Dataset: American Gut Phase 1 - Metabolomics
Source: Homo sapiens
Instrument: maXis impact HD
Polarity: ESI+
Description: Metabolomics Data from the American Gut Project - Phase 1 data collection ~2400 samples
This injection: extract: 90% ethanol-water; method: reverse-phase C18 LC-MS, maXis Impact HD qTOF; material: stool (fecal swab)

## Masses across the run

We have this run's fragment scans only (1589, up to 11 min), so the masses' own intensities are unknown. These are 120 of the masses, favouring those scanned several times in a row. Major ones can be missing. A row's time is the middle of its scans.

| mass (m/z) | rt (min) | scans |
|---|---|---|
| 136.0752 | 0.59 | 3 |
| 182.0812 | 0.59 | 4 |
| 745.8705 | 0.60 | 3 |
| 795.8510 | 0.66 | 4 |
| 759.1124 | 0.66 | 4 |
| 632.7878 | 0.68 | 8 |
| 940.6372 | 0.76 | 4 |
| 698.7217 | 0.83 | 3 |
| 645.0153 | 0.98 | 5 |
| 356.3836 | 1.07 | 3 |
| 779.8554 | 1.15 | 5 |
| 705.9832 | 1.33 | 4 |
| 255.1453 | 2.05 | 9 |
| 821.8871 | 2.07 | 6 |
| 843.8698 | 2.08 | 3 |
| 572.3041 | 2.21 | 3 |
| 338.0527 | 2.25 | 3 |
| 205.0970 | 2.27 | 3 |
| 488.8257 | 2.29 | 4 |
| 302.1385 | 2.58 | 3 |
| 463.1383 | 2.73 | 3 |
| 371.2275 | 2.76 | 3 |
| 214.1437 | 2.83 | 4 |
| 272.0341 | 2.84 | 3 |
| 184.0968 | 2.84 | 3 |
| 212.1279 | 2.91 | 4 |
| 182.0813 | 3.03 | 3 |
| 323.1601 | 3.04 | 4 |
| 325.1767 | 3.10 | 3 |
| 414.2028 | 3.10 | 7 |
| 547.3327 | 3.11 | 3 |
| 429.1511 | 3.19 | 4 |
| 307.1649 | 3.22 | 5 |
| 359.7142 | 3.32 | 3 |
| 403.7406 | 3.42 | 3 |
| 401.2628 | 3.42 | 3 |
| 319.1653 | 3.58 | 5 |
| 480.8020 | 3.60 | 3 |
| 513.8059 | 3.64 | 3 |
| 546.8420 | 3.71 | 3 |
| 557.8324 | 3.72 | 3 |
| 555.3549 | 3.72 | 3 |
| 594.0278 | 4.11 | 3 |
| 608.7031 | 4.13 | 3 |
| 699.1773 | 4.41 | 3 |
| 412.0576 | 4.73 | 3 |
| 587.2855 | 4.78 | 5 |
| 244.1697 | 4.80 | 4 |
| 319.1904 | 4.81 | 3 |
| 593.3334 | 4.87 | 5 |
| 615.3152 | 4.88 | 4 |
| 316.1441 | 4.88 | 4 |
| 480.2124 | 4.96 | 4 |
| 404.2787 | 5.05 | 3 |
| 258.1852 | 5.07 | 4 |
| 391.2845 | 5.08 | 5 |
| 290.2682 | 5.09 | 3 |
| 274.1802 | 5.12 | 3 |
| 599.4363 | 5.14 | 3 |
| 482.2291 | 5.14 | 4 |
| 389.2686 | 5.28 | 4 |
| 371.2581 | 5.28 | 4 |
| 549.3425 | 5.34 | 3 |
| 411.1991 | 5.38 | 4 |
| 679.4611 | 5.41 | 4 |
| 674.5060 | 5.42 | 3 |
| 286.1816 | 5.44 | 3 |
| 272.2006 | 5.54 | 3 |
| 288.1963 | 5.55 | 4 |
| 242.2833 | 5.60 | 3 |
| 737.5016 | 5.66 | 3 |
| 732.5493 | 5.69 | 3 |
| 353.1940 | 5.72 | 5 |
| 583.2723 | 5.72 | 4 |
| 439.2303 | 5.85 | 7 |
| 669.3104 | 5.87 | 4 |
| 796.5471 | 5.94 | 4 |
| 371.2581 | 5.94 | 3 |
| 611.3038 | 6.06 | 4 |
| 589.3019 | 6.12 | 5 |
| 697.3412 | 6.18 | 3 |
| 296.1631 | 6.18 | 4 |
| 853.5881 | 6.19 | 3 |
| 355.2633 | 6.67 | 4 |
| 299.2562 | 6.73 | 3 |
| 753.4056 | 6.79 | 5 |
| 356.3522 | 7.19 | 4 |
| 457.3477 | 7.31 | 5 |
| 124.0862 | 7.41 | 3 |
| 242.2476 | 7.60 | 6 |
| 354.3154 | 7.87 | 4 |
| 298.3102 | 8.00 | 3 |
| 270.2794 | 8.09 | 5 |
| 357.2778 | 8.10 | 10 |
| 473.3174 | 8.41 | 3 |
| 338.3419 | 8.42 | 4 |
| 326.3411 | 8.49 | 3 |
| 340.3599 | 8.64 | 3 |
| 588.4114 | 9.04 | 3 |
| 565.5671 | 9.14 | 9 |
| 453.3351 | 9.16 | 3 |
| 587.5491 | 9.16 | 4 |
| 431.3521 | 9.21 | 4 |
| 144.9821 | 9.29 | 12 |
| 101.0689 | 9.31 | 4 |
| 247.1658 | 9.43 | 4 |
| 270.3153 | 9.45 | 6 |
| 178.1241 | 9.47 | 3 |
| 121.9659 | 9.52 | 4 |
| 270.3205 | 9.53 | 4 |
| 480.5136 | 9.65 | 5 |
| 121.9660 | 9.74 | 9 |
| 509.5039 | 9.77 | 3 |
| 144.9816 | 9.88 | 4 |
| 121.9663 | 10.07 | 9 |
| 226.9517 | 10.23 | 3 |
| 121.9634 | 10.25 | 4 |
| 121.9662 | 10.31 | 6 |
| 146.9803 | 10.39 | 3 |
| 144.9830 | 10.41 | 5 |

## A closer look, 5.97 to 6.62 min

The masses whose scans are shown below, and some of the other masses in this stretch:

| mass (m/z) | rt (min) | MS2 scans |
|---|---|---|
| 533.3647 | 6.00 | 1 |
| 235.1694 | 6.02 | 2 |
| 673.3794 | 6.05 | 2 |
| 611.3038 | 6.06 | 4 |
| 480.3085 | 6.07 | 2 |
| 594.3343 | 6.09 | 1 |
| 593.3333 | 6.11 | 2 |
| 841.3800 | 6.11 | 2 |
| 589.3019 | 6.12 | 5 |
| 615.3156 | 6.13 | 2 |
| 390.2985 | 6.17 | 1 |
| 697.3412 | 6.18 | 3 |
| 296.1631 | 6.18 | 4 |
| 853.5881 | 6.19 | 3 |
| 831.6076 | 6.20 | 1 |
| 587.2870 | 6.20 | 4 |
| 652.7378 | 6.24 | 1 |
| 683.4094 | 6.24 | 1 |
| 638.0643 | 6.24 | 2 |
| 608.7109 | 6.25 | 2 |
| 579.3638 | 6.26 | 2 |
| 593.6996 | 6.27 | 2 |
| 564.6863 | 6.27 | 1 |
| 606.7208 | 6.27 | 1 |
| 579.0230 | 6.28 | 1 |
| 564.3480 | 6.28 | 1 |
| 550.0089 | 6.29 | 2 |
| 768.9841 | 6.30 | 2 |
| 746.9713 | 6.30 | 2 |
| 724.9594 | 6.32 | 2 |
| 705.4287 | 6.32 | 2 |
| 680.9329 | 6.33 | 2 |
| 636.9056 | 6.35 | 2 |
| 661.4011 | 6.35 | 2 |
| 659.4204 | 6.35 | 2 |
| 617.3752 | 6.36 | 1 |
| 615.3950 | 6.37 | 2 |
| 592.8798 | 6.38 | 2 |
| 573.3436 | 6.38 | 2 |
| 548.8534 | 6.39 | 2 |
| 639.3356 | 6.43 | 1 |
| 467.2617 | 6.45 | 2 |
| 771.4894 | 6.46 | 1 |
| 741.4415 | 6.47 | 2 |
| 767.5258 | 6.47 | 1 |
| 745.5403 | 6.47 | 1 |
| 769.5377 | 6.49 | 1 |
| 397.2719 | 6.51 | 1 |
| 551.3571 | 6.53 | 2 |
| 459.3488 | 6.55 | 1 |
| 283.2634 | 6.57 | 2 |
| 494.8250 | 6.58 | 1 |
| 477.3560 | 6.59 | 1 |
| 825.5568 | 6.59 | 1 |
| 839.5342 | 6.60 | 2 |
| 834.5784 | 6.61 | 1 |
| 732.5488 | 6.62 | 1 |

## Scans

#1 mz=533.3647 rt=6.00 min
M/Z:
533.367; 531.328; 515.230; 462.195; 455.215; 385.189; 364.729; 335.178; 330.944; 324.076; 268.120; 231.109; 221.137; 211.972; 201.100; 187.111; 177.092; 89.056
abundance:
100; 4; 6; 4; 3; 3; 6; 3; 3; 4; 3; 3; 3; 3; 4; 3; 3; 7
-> Tentative composition C32H53O4S+. This scan alone may not settle the call.

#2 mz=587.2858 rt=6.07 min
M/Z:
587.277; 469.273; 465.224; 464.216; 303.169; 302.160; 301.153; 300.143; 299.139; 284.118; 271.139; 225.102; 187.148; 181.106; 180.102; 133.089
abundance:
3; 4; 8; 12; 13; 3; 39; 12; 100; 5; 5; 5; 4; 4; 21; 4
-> Ion C33H39N4O6+, likely [M+H]+ of C33H38N4O6; structure open. (p = 0.94). Likely class: Tetrapyrroles and derivatives.
Structure candidates for C33H38N4O6 [M+H]+, most likely first: C=CC1=C(C)C(=Cc2[nH]c(Cc3[nH]c(CC4NC(=O)C(C)=C4C=C)c(C)c3CCC(=O)O)c(CCC(=O)O)c2C)NC1=O 0.44; something else 0.56
Annotated peaks: 465.224 C28H33O6+; 464.216 C26H30N3O5+; 303.169 C17H23N2O3+; 301.153 C17H21N2O3+; 299.139 C17H19N2O3+; 284.118 C19H14N3+; 271.139 C11H19N4O4+; 225.102 C14H13N2O+; 180.102 C10H14NO2+

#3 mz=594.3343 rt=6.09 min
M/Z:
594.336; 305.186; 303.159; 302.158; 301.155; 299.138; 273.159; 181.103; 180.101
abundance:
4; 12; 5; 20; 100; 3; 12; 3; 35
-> Tentative composition C33H45N4O6+. The selected precursor is its M+1 isotope peak. (p = 0.78)

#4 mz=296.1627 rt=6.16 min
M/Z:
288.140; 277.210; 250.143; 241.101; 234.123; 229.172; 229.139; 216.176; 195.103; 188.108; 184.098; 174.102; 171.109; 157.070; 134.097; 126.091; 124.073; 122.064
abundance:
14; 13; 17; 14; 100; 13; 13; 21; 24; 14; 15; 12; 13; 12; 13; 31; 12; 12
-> By mass alone: 134.097 C9H12N+.

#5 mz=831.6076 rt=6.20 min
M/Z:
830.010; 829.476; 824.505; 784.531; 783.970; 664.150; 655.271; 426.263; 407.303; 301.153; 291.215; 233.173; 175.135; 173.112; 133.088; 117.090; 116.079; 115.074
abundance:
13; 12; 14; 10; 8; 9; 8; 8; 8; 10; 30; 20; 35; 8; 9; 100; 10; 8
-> [M+H]+ of C42H86O15, probably CC(O)COC(C)COC(C)COC(C)COC(C)COC(C)COC(C)COC(C)COC(C)COC(C)COC(C)COC(C)COC(C)COC(C)CO. (p = 0.71). Likely class: Organooxygen compounds. This scan alone may not settle the call.
Structure candidates for C42H86O15 [M+H]+, most likely first: CC(O)COC(C)COC(C)COC(C)COC(C)COC(C)COC(C)COC(C)COC(C)COC(C)COC(C)COC(C)COC(C)COC(C)CO 0.71; something else 0.29
Annotated peaks: 291.215 C15H31O5+; 233.173 C12H25O4+; 117.090 C6H13O2+

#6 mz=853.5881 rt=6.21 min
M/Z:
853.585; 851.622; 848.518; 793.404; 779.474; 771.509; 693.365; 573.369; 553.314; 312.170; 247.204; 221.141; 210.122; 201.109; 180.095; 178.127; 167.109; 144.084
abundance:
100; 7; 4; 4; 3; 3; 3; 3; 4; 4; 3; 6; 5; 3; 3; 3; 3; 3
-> Appears at about the same time as scan 5, and the two masses fit one molecule, C42H86O15, as [M+H]+ there and [M+Na]+ here. The ion is then C42H86NaO15+.

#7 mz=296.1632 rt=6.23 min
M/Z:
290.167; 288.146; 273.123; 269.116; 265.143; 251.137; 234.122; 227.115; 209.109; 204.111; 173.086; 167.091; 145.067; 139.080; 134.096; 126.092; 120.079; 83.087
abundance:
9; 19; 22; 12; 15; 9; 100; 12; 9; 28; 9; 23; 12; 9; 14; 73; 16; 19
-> By mass alone: 134.096 C9H12N+, 126.092 C7H12NO+.

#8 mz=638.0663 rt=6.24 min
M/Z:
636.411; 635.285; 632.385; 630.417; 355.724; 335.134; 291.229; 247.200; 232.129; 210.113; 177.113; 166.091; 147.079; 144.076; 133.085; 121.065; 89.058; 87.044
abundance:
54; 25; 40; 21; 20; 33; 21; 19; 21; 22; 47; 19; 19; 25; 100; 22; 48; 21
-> By mass alone: 144.076 C5H10N3O2+, 87.044 C4H7O2+.

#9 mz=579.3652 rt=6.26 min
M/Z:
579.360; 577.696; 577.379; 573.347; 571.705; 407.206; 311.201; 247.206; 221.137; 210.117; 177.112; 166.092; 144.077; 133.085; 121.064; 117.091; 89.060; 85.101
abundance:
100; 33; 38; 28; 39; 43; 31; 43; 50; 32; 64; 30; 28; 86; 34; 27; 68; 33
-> By mass alone: 89.060 C4H9O2+, 85.101 C6H13+. Possible markers: 89.060 (polyethylene glycol unit).

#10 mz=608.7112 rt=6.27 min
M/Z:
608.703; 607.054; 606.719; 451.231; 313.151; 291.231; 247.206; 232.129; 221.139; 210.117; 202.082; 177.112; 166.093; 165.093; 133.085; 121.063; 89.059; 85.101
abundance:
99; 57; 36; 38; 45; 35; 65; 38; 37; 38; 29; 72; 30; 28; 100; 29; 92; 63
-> By mass alone: 89.059 C4H9O2+, 85.101 C6H13+. Possible markers: 89.059 (polyethylene glycol unit).

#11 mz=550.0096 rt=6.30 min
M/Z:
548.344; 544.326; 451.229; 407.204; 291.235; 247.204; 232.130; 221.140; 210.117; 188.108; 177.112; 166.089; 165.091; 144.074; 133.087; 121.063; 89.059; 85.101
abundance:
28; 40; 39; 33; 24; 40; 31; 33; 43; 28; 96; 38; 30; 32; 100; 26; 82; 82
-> By mass alone: 89.059 C4H9O2+, 85.101 C6H13+. Possible markers: 89.059 (polyethylene glycol unit).

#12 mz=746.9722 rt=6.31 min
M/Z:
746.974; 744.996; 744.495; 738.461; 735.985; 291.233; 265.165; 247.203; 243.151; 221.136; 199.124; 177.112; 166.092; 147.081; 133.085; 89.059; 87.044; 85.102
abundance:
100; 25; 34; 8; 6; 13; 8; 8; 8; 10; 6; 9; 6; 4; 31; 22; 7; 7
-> By mass alone: 89.059 C4H9O2+, 87.044 C4H7O2+, 85.102 C6H13+. Possible markers: 89.059 (polyethylene glycol unit).

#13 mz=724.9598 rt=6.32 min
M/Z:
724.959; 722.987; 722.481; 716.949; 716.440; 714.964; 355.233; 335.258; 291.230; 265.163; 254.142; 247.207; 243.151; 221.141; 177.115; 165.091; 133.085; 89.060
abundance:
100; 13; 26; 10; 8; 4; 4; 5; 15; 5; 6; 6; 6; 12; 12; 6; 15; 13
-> By mass alone: 89.060 C4H9O2+. Possible markers: 89.060 (polyethylene glycol unit).

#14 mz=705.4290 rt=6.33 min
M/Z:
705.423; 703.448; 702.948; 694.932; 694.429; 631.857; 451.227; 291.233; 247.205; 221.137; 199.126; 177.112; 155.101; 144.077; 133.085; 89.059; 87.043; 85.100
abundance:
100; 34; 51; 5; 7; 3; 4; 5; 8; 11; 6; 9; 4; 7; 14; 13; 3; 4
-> By mass alone: 89.059 C4H9O2+, 87.043 C4H7O2+. Possible markers: 89.059 (polyethylene glycol unit).

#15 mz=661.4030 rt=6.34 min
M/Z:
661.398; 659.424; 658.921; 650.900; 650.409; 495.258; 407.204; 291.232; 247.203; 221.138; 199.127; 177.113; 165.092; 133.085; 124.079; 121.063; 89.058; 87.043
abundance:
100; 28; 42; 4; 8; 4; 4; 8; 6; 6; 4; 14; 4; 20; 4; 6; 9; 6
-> Tentative composition C30H61O15+.

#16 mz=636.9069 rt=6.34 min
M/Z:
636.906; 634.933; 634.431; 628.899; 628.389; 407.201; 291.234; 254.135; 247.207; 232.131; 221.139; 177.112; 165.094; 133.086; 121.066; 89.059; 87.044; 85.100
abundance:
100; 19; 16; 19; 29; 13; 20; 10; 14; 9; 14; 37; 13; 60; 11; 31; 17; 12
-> By mass alone: 87.044 C4H7O2+, 85.100 C6H13+.

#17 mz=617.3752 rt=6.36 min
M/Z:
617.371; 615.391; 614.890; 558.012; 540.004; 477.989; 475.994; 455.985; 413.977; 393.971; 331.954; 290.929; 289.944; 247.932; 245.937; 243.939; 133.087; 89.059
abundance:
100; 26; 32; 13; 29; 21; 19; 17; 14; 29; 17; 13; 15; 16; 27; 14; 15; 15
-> By mass alone: 89.059 C4H9O2+. Possible markers: 89.059 (polyethylene glycol unit).

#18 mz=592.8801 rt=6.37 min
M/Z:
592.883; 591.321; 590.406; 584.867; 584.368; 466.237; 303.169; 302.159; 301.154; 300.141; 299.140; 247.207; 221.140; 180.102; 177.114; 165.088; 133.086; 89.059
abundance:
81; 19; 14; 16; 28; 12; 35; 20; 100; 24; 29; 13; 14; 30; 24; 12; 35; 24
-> By mass alone: 89.059 C4H9O2+. Possible markers: 89.059 (polyethylene glycol unit).

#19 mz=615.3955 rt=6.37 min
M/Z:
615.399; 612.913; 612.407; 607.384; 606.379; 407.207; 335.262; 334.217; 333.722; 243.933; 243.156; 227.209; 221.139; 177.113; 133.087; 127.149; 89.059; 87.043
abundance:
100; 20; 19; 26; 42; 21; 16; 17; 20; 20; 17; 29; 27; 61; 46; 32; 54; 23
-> By mass alone: 127.149 C9H19+, 89.059 C4H9O2+, 87.043 C4H7O2+. Possible markers: 89.059 (polyethylene glycol unit).

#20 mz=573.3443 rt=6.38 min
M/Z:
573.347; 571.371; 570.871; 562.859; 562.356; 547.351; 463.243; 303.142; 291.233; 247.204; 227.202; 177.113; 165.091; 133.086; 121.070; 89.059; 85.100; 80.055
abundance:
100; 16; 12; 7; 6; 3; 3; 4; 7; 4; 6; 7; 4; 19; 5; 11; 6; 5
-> By mass alone: 89.059 C4H9O2+. Possible markers: 89.059 (polyethylene glycol unit).

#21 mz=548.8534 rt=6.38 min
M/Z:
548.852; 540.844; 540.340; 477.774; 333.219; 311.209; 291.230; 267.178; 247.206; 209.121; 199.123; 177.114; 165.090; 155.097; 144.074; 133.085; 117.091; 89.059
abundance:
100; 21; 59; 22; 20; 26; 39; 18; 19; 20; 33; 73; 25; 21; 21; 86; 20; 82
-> By mass alone: 117.091 C6H13O2+, 89.059 C4H9O2+. Possible markers: 89.059 (polyethylene glycol unit).

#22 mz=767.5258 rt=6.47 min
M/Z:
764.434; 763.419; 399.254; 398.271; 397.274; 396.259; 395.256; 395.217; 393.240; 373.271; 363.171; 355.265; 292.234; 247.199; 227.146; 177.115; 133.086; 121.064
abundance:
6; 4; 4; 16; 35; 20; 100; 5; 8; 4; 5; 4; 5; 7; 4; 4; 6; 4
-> Tentative composition C48H72NaO6+. (p = 0.76). Likely class: Steroids and steroid derivatives.
Annotated peaks: 399.254 C25H35O4+; 397.274 C26H37O3+; 395.217 C23H32NaO4+; 363.171 C25H24NaO+

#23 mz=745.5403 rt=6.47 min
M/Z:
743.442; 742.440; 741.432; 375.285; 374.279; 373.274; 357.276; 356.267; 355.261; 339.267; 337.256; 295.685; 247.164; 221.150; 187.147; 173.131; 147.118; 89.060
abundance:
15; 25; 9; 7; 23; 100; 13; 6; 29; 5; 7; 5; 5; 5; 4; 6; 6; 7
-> Tentative composition C48H73O6+. (p = 0.89).
Annotated peaks: 373.274 C24H37O3+; 355.261 C24H35O2+; 339.267 C24H35O+; 337.256 C17H37O6+; 187.147 C14H19+; 173.131 C13H17+

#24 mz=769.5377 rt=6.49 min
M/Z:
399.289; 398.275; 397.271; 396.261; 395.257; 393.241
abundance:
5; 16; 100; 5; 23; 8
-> Tentative composition C48H74NaO6+. Another ion of the same compound would help confirm this. (p = 0.74).
Annotated peaks: 399.289 C26H39O3+

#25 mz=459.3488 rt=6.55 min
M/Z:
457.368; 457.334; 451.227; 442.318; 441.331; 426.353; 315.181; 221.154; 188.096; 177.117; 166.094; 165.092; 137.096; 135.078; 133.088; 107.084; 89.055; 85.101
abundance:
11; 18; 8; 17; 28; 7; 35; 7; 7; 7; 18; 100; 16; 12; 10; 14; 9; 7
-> Tentative composition C29H47O4+. This scan alone may not settle the call.

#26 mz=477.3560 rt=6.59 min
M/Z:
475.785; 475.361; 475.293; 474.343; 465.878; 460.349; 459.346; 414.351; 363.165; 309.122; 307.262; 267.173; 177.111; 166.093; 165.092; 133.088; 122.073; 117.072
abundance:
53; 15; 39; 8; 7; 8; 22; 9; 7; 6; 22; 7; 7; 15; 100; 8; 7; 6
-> Tentative composition C29H49O5+.

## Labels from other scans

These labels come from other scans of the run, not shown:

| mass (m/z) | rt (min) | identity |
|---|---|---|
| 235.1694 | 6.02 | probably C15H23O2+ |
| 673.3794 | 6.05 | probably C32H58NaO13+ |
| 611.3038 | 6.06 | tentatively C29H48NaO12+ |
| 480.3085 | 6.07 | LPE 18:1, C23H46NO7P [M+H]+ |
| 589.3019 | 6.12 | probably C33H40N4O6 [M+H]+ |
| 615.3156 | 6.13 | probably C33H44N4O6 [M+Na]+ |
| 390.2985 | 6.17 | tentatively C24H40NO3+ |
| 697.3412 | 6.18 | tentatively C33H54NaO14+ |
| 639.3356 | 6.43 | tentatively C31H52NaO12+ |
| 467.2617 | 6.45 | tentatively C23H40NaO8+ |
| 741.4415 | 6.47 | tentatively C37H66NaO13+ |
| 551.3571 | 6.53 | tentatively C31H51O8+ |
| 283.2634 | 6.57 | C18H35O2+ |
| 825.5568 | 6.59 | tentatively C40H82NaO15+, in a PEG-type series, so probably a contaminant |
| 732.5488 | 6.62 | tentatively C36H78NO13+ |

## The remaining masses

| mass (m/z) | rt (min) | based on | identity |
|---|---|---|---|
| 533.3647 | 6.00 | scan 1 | tentatively C32H53O4S+ |
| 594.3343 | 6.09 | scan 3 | perhaps an isotope peak of C33H45N4O6+ |
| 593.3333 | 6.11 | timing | probably [M+H]+ of the molecule that gives 615.3156 (C33H44N4O6) |
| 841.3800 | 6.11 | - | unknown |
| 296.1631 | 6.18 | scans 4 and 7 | unknown |
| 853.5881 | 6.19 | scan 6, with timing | probably [M+Na]+ of the molecule that gives 831.6076 (C42H86O15), usually a lab contaminant |
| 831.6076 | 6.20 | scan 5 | likely CC(O)COC(C)COC(C)COC(C)COC(C)COC(C)COC(C)COC(C)COC(C)COC(C)COC(C)COC(C)COC(C)COC(C)CO, C42H86O15 [M+H]+, usually a lab contaminant |
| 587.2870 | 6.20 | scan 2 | probably C33H38N4O6 [M+H]+ |
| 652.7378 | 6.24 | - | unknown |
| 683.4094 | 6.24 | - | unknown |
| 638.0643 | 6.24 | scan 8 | unknown |
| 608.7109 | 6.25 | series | likely an ethoxylated polymer, in a series 44.026 Da apart in neutral mass |
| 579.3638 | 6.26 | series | likely an ethoxylated polymer, in a series 44.026 Da apart in neutral mass |
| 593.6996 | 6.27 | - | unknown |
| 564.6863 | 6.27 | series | likely an ethoxylated polymer, in a series 44.026 Da apart in neutral mass |
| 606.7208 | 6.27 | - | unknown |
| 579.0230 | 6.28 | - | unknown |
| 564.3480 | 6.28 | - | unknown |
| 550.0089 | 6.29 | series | likely an ethoxylated polymer, in a series 44.026 Da apart in neutral mass |
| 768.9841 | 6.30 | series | likely an ethoxylated polymer, in a series 44.026 Da apart in neutral mass |
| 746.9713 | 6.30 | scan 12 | unknown |
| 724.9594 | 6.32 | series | likely an ethoxylated polymer, in a series 44.026 Da apart in neutral mass |
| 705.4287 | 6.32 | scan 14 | unknown |
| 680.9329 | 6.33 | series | likely an ethoxylated polymer, in a series 44.026 Da apart in neutral mass |
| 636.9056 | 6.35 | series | likely an ethoxylated polymer, in a series 44.026 Da apart in neutral mass |
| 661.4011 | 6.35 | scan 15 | tentatively C30H61O15+ |
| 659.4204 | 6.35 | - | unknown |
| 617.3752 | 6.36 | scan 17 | unknown |
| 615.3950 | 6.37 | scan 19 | unknown |
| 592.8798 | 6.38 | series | likely an ethoxylated polymer, in a series 44.026 Da apart in neutral mass |
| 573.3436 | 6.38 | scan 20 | unknown |
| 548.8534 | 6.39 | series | likely an ethoxylated polymer, in a series 44.026 Da apart in neutral mass |
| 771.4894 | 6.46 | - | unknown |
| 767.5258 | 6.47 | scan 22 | tentatively C48H72NaO6+ |
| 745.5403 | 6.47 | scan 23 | tentatively C48H73O6+ |
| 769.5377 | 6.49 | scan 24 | tentatively C48H74NaO6+ |
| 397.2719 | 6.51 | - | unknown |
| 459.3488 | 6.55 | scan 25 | tentatively C29H47O4+ |
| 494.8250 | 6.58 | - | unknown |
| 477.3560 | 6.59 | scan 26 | tentatively C29H49O5+ |
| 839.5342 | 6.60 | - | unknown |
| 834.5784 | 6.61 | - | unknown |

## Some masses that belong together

- At 6.13 min, 2 masses probably come from one molecule, C33H44N4O6: 615.3156 [M+Na]+ and 593.3333 [M+H]+.
- At 6.20 min, 2 masses probably come from one molecule, likely CC(O)COC(C)COC(C)COC(C)COC(C)COC(C)COC(C)COC(C)COC(C)COC(C)COC(C)COC(C)COC(C)COC(C)CO (C42H86O15), usually a lab contaminant: 831.6076 [M+H]+ and 853.5881 [M+Na]+.